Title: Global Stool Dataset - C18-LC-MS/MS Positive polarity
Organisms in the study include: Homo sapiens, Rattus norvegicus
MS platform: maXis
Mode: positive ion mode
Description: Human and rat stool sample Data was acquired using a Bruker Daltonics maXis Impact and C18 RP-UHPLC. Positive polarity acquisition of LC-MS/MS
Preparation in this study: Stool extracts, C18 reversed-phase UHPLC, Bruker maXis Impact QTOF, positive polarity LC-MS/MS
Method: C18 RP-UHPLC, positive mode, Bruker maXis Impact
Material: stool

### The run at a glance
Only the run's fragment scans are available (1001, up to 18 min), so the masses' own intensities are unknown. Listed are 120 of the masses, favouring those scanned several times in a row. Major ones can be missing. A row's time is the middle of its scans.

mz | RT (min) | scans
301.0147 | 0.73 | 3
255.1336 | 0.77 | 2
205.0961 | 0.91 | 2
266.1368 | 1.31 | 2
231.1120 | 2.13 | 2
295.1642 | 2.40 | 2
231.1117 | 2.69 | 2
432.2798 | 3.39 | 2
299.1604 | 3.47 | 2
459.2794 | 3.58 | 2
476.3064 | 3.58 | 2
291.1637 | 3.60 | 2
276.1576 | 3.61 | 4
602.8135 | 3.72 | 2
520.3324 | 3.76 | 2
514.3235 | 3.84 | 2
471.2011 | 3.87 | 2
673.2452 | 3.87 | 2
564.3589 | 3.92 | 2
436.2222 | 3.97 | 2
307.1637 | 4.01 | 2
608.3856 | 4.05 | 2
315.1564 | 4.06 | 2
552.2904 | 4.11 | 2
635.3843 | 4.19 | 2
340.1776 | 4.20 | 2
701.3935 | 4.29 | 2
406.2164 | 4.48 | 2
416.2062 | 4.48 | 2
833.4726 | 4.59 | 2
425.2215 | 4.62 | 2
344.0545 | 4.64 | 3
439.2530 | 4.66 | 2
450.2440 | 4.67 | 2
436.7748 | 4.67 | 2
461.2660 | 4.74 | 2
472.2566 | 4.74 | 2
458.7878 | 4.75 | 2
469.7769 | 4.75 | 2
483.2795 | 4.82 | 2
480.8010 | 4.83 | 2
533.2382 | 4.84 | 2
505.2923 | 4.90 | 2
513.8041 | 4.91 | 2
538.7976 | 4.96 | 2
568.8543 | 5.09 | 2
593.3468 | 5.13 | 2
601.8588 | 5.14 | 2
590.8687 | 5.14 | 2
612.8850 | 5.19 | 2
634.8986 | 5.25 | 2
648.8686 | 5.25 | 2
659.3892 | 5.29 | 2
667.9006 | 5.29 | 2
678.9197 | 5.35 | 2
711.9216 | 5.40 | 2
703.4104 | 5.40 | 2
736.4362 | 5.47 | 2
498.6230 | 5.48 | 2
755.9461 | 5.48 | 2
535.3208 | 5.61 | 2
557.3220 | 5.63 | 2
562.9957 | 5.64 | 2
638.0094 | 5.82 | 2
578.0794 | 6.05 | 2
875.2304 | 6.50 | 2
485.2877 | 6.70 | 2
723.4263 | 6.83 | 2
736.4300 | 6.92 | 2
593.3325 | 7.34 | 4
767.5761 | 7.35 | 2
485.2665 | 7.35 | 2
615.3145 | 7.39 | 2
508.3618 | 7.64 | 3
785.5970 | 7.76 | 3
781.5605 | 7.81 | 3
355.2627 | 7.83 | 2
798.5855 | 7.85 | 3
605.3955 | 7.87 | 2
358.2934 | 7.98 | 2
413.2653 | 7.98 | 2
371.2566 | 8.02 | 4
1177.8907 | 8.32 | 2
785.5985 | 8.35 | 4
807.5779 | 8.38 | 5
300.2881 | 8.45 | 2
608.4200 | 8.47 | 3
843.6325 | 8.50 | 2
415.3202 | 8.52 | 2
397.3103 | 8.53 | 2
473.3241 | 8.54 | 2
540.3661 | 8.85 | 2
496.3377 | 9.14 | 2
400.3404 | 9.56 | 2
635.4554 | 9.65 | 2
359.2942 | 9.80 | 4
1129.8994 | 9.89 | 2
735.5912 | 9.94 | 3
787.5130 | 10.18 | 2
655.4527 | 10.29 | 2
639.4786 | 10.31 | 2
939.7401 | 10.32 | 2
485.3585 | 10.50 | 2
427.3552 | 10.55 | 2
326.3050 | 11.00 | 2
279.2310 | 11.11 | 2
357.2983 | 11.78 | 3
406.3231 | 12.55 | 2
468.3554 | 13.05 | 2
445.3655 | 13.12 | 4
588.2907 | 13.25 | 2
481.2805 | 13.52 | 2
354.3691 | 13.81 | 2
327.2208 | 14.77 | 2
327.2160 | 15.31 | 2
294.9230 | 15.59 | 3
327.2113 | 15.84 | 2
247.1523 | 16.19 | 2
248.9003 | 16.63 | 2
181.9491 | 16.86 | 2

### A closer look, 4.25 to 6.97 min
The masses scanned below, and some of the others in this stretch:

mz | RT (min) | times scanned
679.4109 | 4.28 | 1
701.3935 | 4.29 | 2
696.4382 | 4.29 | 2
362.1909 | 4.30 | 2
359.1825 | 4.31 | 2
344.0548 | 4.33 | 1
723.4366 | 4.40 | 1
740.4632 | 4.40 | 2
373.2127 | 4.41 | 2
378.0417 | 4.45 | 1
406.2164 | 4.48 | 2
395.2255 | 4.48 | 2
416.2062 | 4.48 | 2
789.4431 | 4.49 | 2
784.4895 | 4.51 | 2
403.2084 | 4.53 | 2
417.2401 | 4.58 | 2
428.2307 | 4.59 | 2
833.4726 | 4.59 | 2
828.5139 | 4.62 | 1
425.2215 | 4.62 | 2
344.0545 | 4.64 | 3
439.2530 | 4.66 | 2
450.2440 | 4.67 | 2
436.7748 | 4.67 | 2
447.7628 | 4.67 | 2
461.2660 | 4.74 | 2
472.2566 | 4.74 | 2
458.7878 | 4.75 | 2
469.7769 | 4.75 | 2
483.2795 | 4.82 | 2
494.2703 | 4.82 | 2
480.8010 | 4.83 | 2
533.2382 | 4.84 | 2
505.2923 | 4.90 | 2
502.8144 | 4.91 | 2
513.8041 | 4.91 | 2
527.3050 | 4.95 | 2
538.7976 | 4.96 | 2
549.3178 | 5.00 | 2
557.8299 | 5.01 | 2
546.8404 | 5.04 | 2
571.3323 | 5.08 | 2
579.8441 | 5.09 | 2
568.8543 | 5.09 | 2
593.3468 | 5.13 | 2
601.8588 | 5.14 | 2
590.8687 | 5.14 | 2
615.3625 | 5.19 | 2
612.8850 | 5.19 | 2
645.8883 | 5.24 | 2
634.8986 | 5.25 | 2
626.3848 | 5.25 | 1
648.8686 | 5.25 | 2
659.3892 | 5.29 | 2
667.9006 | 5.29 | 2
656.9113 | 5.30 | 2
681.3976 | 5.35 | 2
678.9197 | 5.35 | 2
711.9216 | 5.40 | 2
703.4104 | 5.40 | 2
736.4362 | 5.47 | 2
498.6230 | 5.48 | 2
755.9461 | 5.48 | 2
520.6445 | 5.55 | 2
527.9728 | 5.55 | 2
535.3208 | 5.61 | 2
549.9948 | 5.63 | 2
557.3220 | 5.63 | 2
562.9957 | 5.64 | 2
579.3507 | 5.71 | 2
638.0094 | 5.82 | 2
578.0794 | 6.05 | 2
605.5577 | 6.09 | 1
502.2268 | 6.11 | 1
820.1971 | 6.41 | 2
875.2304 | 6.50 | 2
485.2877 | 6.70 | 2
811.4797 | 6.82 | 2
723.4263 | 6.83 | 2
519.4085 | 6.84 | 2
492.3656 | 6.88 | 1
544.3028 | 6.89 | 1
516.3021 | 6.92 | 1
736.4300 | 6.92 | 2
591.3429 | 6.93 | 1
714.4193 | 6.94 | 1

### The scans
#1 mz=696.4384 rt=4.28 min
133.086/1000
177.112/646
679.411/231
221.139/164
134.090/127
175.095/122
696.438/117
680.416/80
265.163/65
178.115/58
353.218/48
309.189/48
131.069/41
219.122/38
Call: [M+NH4]+ of C30H62O16; best candidate, uncertain: HO-PEG15-OH, OCCOCCOCCOCCOCCOCCOCCOCCOCCOCCOCCOCCOCCOCCOCCO.
Peaks:
131.069 = C6H11O3+
133.086 = C6H13O3+
175.095 = C8H15O4+
221.139 = C10H21O5+
265.163 = C12H25O6+
309.189 = C14H29O7+
679.411 = C30H63O16+ (NH3 lost)
696.438 = precursor
Ranked candidates for C30H62O16 [M+NH4]+:
HO-PEG15-OH, OCCOCCOCCOCCOCCOCCOCCOCCOCCOCCOCCOCCOCCOCCOCCO (0.69)
something else (0.31)

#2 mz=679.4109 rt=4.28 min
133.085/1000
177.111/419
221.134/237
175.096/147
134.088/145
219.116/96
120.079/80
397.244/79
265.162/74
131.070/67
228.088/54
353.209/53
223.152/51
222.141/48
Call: Elutes with scan 1, and the two masses fit one molecule, C30H62O16, as [M+NH4]+ there and [M+H]+ here. [M+H]+ of C30H62O16; best candidate, uncertain: HO-PEG15-OH, OCCOCCOCCOCCOCCOCCOCCOCCOCCOCCOCCOCCOCCOCCOCCO.
Peaks:
131.070 = C6H11O3+
133.085 = C6H13O3+
175.096 = C8H15O4+
219.116 = C17H15+
223.152 = C10H23O5+
265.162 = C12H25O6+
353.209 = C23H29O3+
397.244 = C18H37O9+
Ranked candidates for C30H62O16 [M+H]+:
HO-PEG15-OH, OCCOCCOCCOCCOCCOCCOCCOCCOCCOCCOCCOCCOCCOCCOCCO (0.57)
something else (0.43)

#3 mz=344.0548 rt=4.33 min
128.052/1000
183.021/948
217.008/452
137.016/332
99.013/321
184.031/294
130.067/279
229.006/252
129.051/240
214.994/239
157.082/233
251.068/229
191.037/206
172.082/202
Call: Candidate ion formulas, none certain: C12H14N3O7S+, score 0.25.

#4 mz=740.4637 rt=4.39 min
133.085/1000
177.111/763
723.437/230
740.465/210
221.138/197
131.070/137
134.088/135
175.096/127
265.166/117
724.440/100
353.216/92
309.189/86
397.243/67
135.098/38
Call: [M+NH4]+ of C32H66O17; probably HO-PEG16-OH, OCCOCCOCCOCCOCCOCCOCCOCCOCCOCCOCCOCCOCCOCCOCCOCCO or a near isomer.
Peaks:
131.070 = C6H11O3+
133.085 = C6H13O3+
175.096 = C8H15O4+
221.138 = C10H21O5+
309.189 = C14H29O7+
353.216 = C16H33O8+
397.243 = C18H37O9+
723.437 = C32H67O17+ (NH3 lost)
740.465 = precursor
Ranked candidates for C32H66O17 [M+NH4]+:
HO-PEG16-OH, OCCOCCOCCOCCOCCOCCOCCOCCOCCOCCOCCOCCOCCOCCOCCOCCO (0.47)
CCOC(O)COCCOCCOCCOCCOCCOCCOCCOCCOCCOCCOCCOCCOCCOCCO (0.05)
something else (0.48)

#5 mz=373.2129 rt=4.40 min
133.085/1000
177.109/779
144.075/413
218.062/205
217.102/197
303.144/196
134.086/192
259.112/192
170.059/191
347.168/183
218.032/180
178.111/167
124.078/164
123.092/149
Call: Tentative composition C21H29N2O4+. A better scan would help confirm this. Some main peaks are unassigned, so the spectrum may be mixed.

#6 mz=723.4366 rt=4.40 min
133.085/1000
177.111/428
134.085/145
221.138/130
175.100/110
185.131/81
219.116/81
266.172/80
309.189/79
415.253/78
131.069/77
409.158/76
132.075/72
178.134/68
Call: Appears at about the same time as scan 4, and together they fit one molecule, C32H66O17, as [M+NH4]+ there and [M+H]+ here. C32H66O17, seen as [M+H]+; assigned to HO-PEG16-OH, OCCOCCOCCOCCOCCOCCOCCOCCOCCOCCOCCOCCOCCOCCOCCOCCO.
Peaks:
131.069 = C6H11O3+
133.085 = C6H13O3+ from *CCOCCOCCO
185.131 = C14H17+
219.116 = C17H15+
221.138 = C10H21O5+ from *CCOCCOCCOCCOCCO
309.189 = C14H29O7+ from *CCOCCOCCOCCOCCOCCOCCO
415.253 = C18H39O10+ from *OCCOCCOCCOCCOCCOCCOCCOCCOCCO
Ranked candidates for C32H66O17 [M+H]+:
HO-PEG16-OH, OCCOCCOCCOCCOCCOCCOCCOCCOCCOCCOCCOCCOCCOCCOCCOCCO (0.97)
something else (0.03)

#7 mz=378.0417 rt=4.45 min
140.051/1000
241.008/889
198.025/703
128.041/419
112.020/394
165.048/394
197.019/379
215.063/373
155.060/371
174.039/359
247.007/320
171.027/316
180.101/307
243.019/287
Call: Candidate ion formulas, none certain: C12H16N3O7S2+, score 0.41.

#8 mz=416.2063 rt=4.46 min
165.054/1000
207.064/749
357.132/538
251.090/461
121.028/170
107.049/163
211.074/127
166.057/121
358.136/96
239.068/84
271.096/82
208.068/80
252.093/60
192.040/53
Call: Tentative composition C23H30NO6+.
Peaks:
107.049 = C7H7O+
121.028 = C7H5O2+
165.054 = C9H9O3+
207.064 = C11H11O4+
211.074 = C14H11O2+
239.068 = C15H11O3+ (C8H19NO3 lost)
251.090 = C13H15O5+ (C10H15NO lost)
271.096 = C16H15O4+ (C7H15NO2 lost)
357.132 = C20H21O6+ (C3H9N lost)

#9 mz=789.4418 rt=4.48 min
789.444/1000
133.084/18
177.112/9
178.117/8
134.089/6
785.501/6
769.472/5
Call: [M+Na]+ of C34H70O18, probably HO-PEG17-OH, OCCOCCOCCOCCOCCOCCOCCOCCOCCOCCOCCOCCOCCOCCOCCOCCOCCO. Another ion of the same compound would help confirm this.
Peaks:
133.084 = C6H13O3+ from *CCOCCOCCO
789.444 = precursor

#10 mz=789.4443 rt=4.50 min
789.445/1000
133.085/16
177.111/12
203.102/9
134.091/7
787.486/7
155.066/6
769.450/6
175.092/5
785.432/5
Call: [M+Na]+ of C34H70O18, probably HO-PEG17-OH, OCCOCCOCCOCCOCCOCCOCCOCCOCCOCCOCCOCCOCCOCCOCCOCCOCCO. Another ion of the same compound would help confirm this.
Peaks:
133.085 = C6H13O3+ from *CCOCCOCCO
155.066 = C6H12NaO3+
789.445 = precursor

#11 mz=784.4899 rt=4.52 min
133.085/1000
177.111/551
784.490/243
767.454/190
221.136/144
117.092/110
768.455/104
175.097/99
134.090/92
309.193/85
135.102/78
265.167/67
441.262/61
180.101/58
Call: Appears at about the same time as scan 9, and together they fit one molecule, C34H70O18, as [M+Na]+ there and [M+NH4]+ here. [M+NH4]+ of C34H70O18; probably HO-PEG17-OH, OCCOCCOCCOCCOCCOCCOCCOCCOCCOCCOCCOCCOCCOCCOCCOCCOCCO or a near isomer. Likely class: Organooxygen compounds.
Peaks:
133.085 = C6H13O3+
135.102 = C6H15O3+
175.097 = C8H15O4+
180.101 = C10H14NO2+
221.136 = C10H21O5+
767.454 = C34H71O18+ (NH3 lost)
768.455 = C33H70NO18+ (CH4 lost)
784.490 = precursor
Ranked candidates for C34H70O18 [M+NH4]+:
HO-PEG17-OH, OCCOCCOCCOCCOCCOCCOCCOCCOCCOCCOCCOCCOCCOCCOCCOCCOCCO (0.34)
something else (0.66)

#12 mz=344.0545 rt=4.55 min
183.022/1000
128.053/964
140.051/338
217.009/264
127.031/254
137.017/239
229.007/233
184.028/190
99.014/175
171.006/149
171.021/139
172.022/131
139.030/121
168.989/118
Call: Candidate ion formulas, none certain: C12H14N3O7S+, score 0.53. Top candidate: [M+H]+ of C12H13N3O7S. Under C12H14N3O7S+: assigned product ions: 217.009 C6H5N2O7+, 184.028 C4H10NO5S+, 183.022 C7H7N2O2S+, 171.021 C6H7N2O2S+, 168.989 C2H5N2O5S+, 140.051 C7H10NS+, 137.017 C6H5N2S+, 128.053 C6H10NS+, 127.031 C5H7N2S+.

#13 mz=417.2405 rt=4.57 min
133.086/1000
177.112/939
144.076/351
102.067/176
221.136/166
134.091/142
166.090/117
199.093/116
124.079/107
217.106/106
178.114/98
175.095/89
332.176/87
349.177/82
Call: Probably not a sample metabolite as such: magnesium adduct ion, MgC13H37N4O9+.

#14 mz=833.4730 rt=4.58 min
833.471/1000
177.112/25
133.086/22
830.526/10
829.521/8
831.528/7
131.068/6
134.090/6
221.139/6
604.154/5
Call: [M+Na]+ of C36H74O19; best candidate, uncertain: OCCOCCOCCOCCOCCOCCOCCOCCOCCOCCOCCOCCOCCOCCOCCOCCOCCOCCO. Another ion of the same compound would help confirm this.
Peaks:
133.086 = C6H13O3+
221.139 = C10H21O5+
833.471 = precursor

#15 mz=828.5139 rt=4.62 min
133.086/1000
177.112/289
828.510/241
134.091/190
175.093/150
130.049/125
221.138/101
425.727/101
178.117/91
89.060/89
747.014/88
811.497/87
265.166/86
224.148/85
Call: Elutes with scan 14, and the two masses fit one molecule, C36H74O19, as [M+Na]+ there and [M+NH4]+ here. [M+NH4]+ of C36H74O19, probably OCCOCCOCCOCCOCCOCCOCCOCCOCCOCCOCCOCCOCCOCCOCCOCCOCCOCCO.
Peaks:
89.060 = C4H9O2+ from *CCOCCO
133.086 = C6H13O3+ from *CCOCCOCCO
221.138 = C10H21O5+ from *CCOCCOCCOCCOCCO
224.148 = C9H22NO5+
828.510 = precursor
Ranked candidates for C36H74O19 [M+NH4]+:
OCCOCCOCCOCCOCCOCCOCCOCCOCCOCCOCCOCCOCCOCCOCCOCCOCCOCCO (0.70)
something else (0.30)

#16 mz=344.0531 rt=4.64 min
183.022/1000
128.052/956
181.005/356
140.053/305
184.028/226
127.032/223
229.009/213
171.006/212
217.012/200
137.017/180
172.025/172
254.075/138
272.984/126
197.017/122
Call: Candidate ion formulas, none certain: C12H14N3O7S+, score 0.67. Top candidate: [M+H]+ of C12H13N3O7S. Under C12H14N3O7S+: peaks explained: 254.075 C10H12N3O5+, 229.009 C7H5N2O7+, 183.022 C7H7N2O2S+, 181.005 C7H5N2O2S+, 172.025 C6H6NO5+, 140.053 C7H10NS+, 128.052 C6H10NS+, 127.032 C5H7N2S+.

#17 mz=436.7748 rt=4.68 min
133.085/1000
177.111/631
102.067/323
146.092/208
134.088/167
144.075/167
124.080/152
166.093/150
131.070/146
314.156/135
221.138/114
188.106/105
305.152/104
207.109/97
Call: Small ions: 144.075 C5H10N3O2+.

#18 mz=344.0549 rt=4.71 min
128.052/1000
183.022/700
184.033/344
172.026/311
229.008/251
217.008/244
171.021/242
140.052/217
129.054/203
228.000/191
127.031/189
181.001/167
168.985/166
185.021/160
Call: Candidate ion formulas, none certain: C12H14N3O7S+, score 0.25.

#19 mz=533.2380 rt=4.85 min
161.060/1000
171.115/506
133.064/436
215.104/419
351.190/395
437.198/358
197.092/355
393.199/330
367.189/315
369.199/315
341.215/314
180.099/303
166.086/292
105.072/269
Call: Tentative composition C28H37O10+.
Peaks:
133.064 = C9H9O+
161.060 = C10H9O2+
171.115 = C13H15+
367.189 = C23H27O4+ (C5H10O6 lost)
437.198 = C26H29O6+
Ranked candidates for C28H36O10 [M+H]+:
12alpha-Hydroxyamoorstatin, CC(=O)OC1CC(O)C23COC(O)C1(C)C2CC(O)C1(C)C3C(=O)C(O)C2(C)C(c3ccoc3)CC3OC321 (0.23)
something else (0.77)

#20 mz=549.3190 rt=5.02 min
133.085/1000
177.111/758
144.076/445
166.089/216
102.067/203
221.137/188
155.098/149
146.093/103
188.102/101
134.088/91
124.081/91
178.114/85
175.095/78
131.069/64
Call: Candidate ion formulas, none certain: C26H49N2O8S+, score 0.08.

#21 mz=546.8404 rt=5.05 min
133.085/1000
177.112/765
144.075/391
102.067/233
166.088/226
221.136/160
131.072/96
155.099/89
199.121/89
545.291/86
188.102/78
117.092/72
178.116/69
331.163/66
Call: Small ions: 144.075 C5H10N3O2+, 117.092 C6H13O2+.

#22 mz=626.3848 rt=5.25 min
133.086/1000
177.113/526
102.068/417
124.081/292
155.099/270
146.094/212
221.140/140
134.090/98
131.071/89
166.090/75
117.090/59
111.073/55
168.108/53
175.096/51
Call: Tentative composition C33H56NO10+. The call may need more than this one scan.
Peaks:
117.090 = C6H13O2+
131.071 = C6H11O3+
133.086 = C6H13O3+
175.096 = C8H15O4+

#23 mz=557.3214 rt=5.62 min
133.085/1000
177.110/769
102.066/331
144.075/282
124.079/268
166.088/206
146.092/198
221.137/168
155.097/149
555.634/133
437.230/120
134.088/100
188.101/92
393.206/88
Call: Tentative composition C29H46N2NaO7+. Another ion of the same compound would help confirm this.
Peaks:
146.092 = C8H13NNa+

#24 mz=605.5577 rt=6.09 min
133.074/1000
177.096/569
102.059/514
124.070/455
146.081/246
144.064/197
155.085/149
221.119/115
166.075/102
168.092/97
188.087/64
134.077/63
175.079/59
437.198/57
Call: Small ions: 155.085 C12H11+, 146.081 C6H12NO3+.

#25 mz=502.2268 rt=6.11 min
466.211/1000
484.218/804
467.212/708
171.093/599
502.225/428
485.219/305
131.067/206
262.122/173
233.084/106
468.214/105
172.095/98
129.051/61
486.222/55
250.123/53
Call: Precursor loses H2O to 484.218. Candidate ion formulas, none certain: C26H34FN3O4P+, score 0.11.

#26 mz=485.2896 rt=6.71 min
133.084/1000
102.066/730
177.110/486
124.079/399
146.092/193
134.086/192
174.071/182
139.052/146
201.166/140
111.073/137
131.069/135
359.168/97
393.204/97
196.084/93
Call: Tentative composition C27H42NaO6+. Another ion of the same compound would help confirm this. Some main peaks are unassigned, so the spectrum may be mixed.

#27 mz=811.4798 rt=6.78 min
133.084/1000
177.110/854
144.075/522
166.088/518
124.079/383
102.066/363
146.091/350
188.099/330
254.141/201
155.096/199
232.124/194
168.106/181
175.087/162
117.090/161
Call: Tentative composition C36H75O19+. Some main peaks are unassigned, so the spectrum may be mixed.

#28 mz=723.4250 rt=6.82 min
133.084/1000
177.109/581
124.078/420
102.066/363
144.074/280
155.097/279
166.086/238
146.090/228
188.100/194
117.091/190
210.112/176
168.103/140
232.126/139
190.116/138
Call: Small ions: 168.103 C9H14NO2+, 146.090 C5H12N3O2+.

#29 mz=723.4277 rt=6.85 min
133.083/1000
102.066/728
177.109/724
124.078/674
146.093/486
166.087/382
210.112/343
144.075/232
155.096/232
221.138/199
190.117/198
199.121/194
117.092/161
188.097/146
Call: Tentative composition C32H67O17+. A better scan would help confirm this. Some main peaks are unassigned, so the spectrum may be mixed.

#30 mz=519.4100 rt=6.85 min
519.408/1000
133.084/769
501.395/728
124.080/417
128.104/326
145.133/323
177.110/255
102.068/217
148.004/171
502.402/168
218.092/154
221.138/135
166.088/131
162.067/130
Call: Not annotated.

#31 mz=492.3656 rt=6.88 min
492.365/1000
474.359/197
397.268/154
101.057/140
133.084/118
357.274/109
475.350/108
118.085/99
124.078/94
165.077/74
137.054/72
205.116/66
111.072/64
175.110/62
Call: Tentative composition C29H50NO5+.

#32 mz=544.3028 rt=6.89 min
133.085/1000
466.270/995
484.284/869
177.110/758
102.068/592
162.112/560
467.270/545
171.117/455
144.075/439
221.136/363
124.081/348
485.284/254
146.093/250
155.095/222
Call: Precursor loses C2H4O2 to 484.284. Small ions: 171.117 C13H15+.

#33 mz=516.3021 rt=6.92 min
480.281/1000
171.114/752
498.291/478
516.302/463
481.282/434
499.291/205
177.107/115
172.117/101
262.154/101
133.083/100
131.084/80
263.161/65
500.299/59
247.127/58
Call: Precursor loses H2O to 498.291, 2 H2O to 480.281.

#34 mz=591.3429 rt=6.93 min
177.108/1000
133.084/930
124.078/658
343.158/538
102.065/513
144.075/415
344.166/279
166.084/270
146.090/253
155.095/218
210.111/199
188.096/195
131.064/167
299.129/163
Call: Small ions: 146.090 C5H12N3O2+, 144.075 C5H10N3O2+.

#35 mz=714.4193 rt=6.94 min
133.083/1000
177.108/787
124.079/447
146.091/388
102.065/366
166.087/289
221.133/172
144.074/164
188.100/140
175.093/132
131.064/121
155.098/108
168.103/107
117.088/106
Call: Small ions: 146.091 C5H12N3O2+, 102.065 C3H8N3O+.

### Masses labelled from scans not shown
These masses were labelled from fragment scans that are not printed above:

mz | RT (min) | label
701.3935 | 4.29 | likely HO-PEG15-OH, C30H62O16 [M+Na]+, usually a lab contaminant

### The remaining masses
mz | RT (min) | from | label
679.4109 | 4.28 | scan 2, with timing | probably [M+H]+ of the molecule that gives 701.3935 (likely HO-PEG15-OH), usually a lab contaminant
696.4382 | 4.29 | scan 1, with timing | probably [M+NH4]+ of the molecule that gives 701.3935 (likely HO-PEG15-OH), usually a lab contaminant
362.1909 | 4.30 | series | likely an ethoxylated polymer, in a series with steps of C2H4O
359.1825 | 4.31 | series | likely an ethoxylated polymer, in a series with steps of C2H4O
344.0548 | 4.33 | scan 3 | unknown
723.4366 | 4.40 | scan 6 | HO-PEG16-OH, C32H66O17 [M+H]+, usually a lab contaminant
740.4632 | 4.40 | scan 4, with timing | probably [M+NH4]+ of the molecule that gives 723.4366 (HO-PEG16-OH), usually a lab contaminant
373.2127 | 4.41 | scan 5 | tentatively C21H29N2O4+ (the spectrum may be mixed)
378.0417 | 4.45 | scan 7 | unknown
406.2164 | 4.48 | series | likely an ethoxylated polymer, in a series with steps of C2H4O
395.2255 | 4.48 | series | likely an ethoxylated polymer, in a series with steps of C2H4O
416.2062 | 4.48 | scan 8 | tentatively C23H30NO6+
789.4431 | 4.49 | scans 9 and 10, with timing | probably [M+Na]+ of the molecule that gives 784.4895 (likely HO-PEG17-OH or an isomer), usually a lab contaminant
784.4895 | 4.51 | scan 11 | likely HO-PEG17-OH or an isomer, C34H70O18 [M+NH4]+, usually a lab contaminant
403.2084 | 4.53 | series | likely an ethoxylated polymer, in a series with steps of C2H4O
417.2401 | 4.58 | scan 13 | probably a magnesium adduct ion, in a PEG-type series, so probably a contaminant
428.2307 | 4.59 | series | likely an ethoxylated polymer, in a series with steps of C2H4O
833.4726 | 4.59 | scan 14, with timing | probably [M+Na]+ of the molecule that gives 828.5139 (C36H74O19), usually a lab contaminant
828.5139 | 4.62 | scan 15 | likely OCCOCCOCCOCCOCCOCCOCCOCCOCCOCCOCCOCCOCCOCCOCCOCCOCCOCCO, C36H74O19 [M+NH4]+, usually a lab contaminant
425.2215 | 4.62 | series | likely an ethoxylated polymer, in a series with steps of C2H4O
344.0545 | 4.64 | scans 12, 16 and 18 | unknown
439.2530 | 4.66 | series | likely an ethoxylated polymer, in a series with steps of C2H4O
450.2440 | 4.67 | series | likely an ethoxylated polymer, in a series with steps of C2H4O
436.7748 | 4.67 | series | likely an ethoxylated polymer, in a series with steps of C2H4O
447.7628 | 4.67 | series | likely an ethoxylated polymer, in a series with steps of C2H4O
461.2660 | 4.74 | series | likely an ethoxylated polymer, in a series with steps of C2H4O
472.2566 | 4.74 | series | likely an ethoxylated polymer, in a series with steps of C2H4O
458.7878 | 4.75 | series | likely an ethoxylated polymer, in a series with steps of C2H4O
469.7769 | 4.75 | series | likely an ethoxylated polymer, in a series with steps of C2H4O
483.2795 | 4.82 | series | likely an ethoxylated polymer, in a series with steps of C2H4O
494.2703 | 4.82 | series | likely an ethoxylated polymer, in a series with steps of C2H4O
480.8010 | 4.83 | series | likely an ethoxylated polymer, in a series with steps of C2H4O
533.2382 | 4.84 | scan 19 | tentatively C28H37O10+
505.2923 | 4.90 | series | likely an ethoxylated polymer, in a series with steps of C2H4O
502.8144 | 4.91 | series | likely an ethoxylated polymer, in a series with steps of C2H4O
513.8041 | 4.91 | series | likely an ethoxylated polymer, in a series with steps of C2H4O
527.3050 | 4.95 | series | likely an ethoxylated polymer, in a series with steps of C2H4O
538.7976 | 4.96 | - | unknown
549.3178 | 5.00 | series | likely an ethoxylated polymer, in a series with steps of C2H4O
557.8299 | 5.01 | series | likely an ethoxylated polymer, in a series with steps of C2H4O
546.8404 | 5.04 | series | likely an ethoxylated polymer, in a series with steps of C2H4O
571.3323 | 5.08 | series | likely an ethoxylated polymer, in a series with steps of C2H4O
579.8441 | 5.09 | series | likely an ethoxylated polymer, in a series with steps of C2H4O
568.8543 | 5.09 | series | likely an ethoxylated polymer, in a series with steps of C2H4O
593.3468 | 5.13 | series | likely an ethoxylated polymer, in a series with steps of C2H4O
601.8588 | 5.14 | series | likely an ethoxylated polymer, in a series with steps of C2H4O
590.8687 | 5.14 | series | likely an ethoxylated polymer, in a series with steps of C2H4O
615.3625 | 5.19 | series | likely an ethoxylated polymer, in a series with steps of C2H4O
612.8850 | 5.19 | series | likely an ethoxylated polymer, in a series with steps of C2H4O
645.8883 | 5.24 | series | likely an ethoxylated polymer, in a series with steps of C2H4O
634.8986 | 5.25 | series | likely an ethoxylated polymer, in a series with steps of C2H4O
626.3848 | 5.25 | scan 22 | tentatively C33H56NO10+
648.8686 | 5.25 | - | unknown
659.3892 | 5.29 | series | likely an ethoxylated polymer, in a series with steps of C2H4O
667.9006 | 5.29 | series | likely an ethoxylated polymer, in a series with steps of C2H4O
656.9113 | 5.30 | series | likely an ethoxylated polymer, in a series with steps of C2H4O
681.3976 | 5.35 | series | likely an ethoxylated polymer, in a series with steps of C2H4O
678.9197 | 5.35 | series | likely an ethoxylated polymer, in a series with steps of C2H4O
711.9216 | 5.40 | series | likely an ethoxylated polymer, in a series with steps of C2H4O
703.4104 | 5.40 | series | likely an ethoxylated polymer, in a series with steps of C2H4O
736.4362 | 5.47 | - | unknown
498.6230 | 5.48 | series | likely an ethoxylated polymer, in a series with steps of C2H4O
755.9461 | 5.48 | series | likely an ethoxylated polymer, in a series with steps of C2H4O
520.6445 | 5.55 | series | likely an ethoxylated polymer, in a series with steps of C2H4O
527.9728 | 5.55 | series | likely an ethoxylated polymer, in a series with steps of C2H4O
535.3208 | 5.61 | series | likely an ethoxylated polymer, in a series with steps of C2H4O
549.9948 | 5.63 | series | likely an ethoxylated polymer, in a series with steps of C2H4O
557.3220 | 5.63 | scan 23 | tentatively C29H46N2NaO7+
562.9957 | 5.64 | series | likely an ethoxylated polymer, in a series with steps of C2H4O
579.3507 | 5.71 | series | likely an ethoxylated polymer, in a series with steps of C2H4O
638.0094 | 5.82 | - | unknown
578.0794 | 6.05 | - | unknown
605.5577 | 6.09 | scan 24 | unknown
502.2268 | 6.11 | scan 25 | unknown
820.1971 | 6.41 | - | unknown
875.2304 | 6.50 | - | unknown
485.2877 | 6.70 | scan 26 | tentatively C27H42NaO6+ (the spectrum may be mixed)
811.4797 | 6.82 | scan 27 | tentatively C36H75O19+ (the spectrum may be mixed)
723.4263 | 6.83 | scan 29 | tentatively C32H67O17+ (the spectrum may be mixed)
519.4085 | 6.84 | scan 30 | unknown
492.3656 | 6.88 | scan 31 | tentatively C29H50NO5+
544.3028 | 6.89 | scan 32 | unknown
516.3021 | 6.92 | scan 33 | unknown
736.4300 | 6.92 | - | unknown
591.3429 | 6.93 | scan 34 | unknown
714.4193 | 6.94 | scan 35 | unknown

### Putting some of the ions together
- At 4.29 min, 3 masses probably come from one molecule, likely HO-PEG15-OH (C30H62O16), usually a lab contaminant: 701.3935 [M+Na]+, 679.4109 [M+H]+ and 696.4382 [M+NH4]+.
- At 4.40 min, 2 masses probably come from one molecule, HO-PEG16-OH (C32H66O17), usually a lab contaminant: 723.4366 [M+H]+ and 740.4632 [M+NH4]+.
- At 4.51 min, 2 masses probably come from one molecule, likely HO-PEG17-OH or an isomer (C34H70O18), usually a lab contaminant: 784.4895 [M+NH4]+ and 789.4431 [M+Na]+.
- At 4.62 min, 2 masses probably come from one molecule, likely OCCOCCOCCOCCOCCOCCOCCOCCOCCOCCOCCOCCOCCOCCOCCOCCOCCOCCO (C36H74O19), usually a lab contaminant: 828.5139 [M+NH4]+ and 833.4726 [M+Na]+.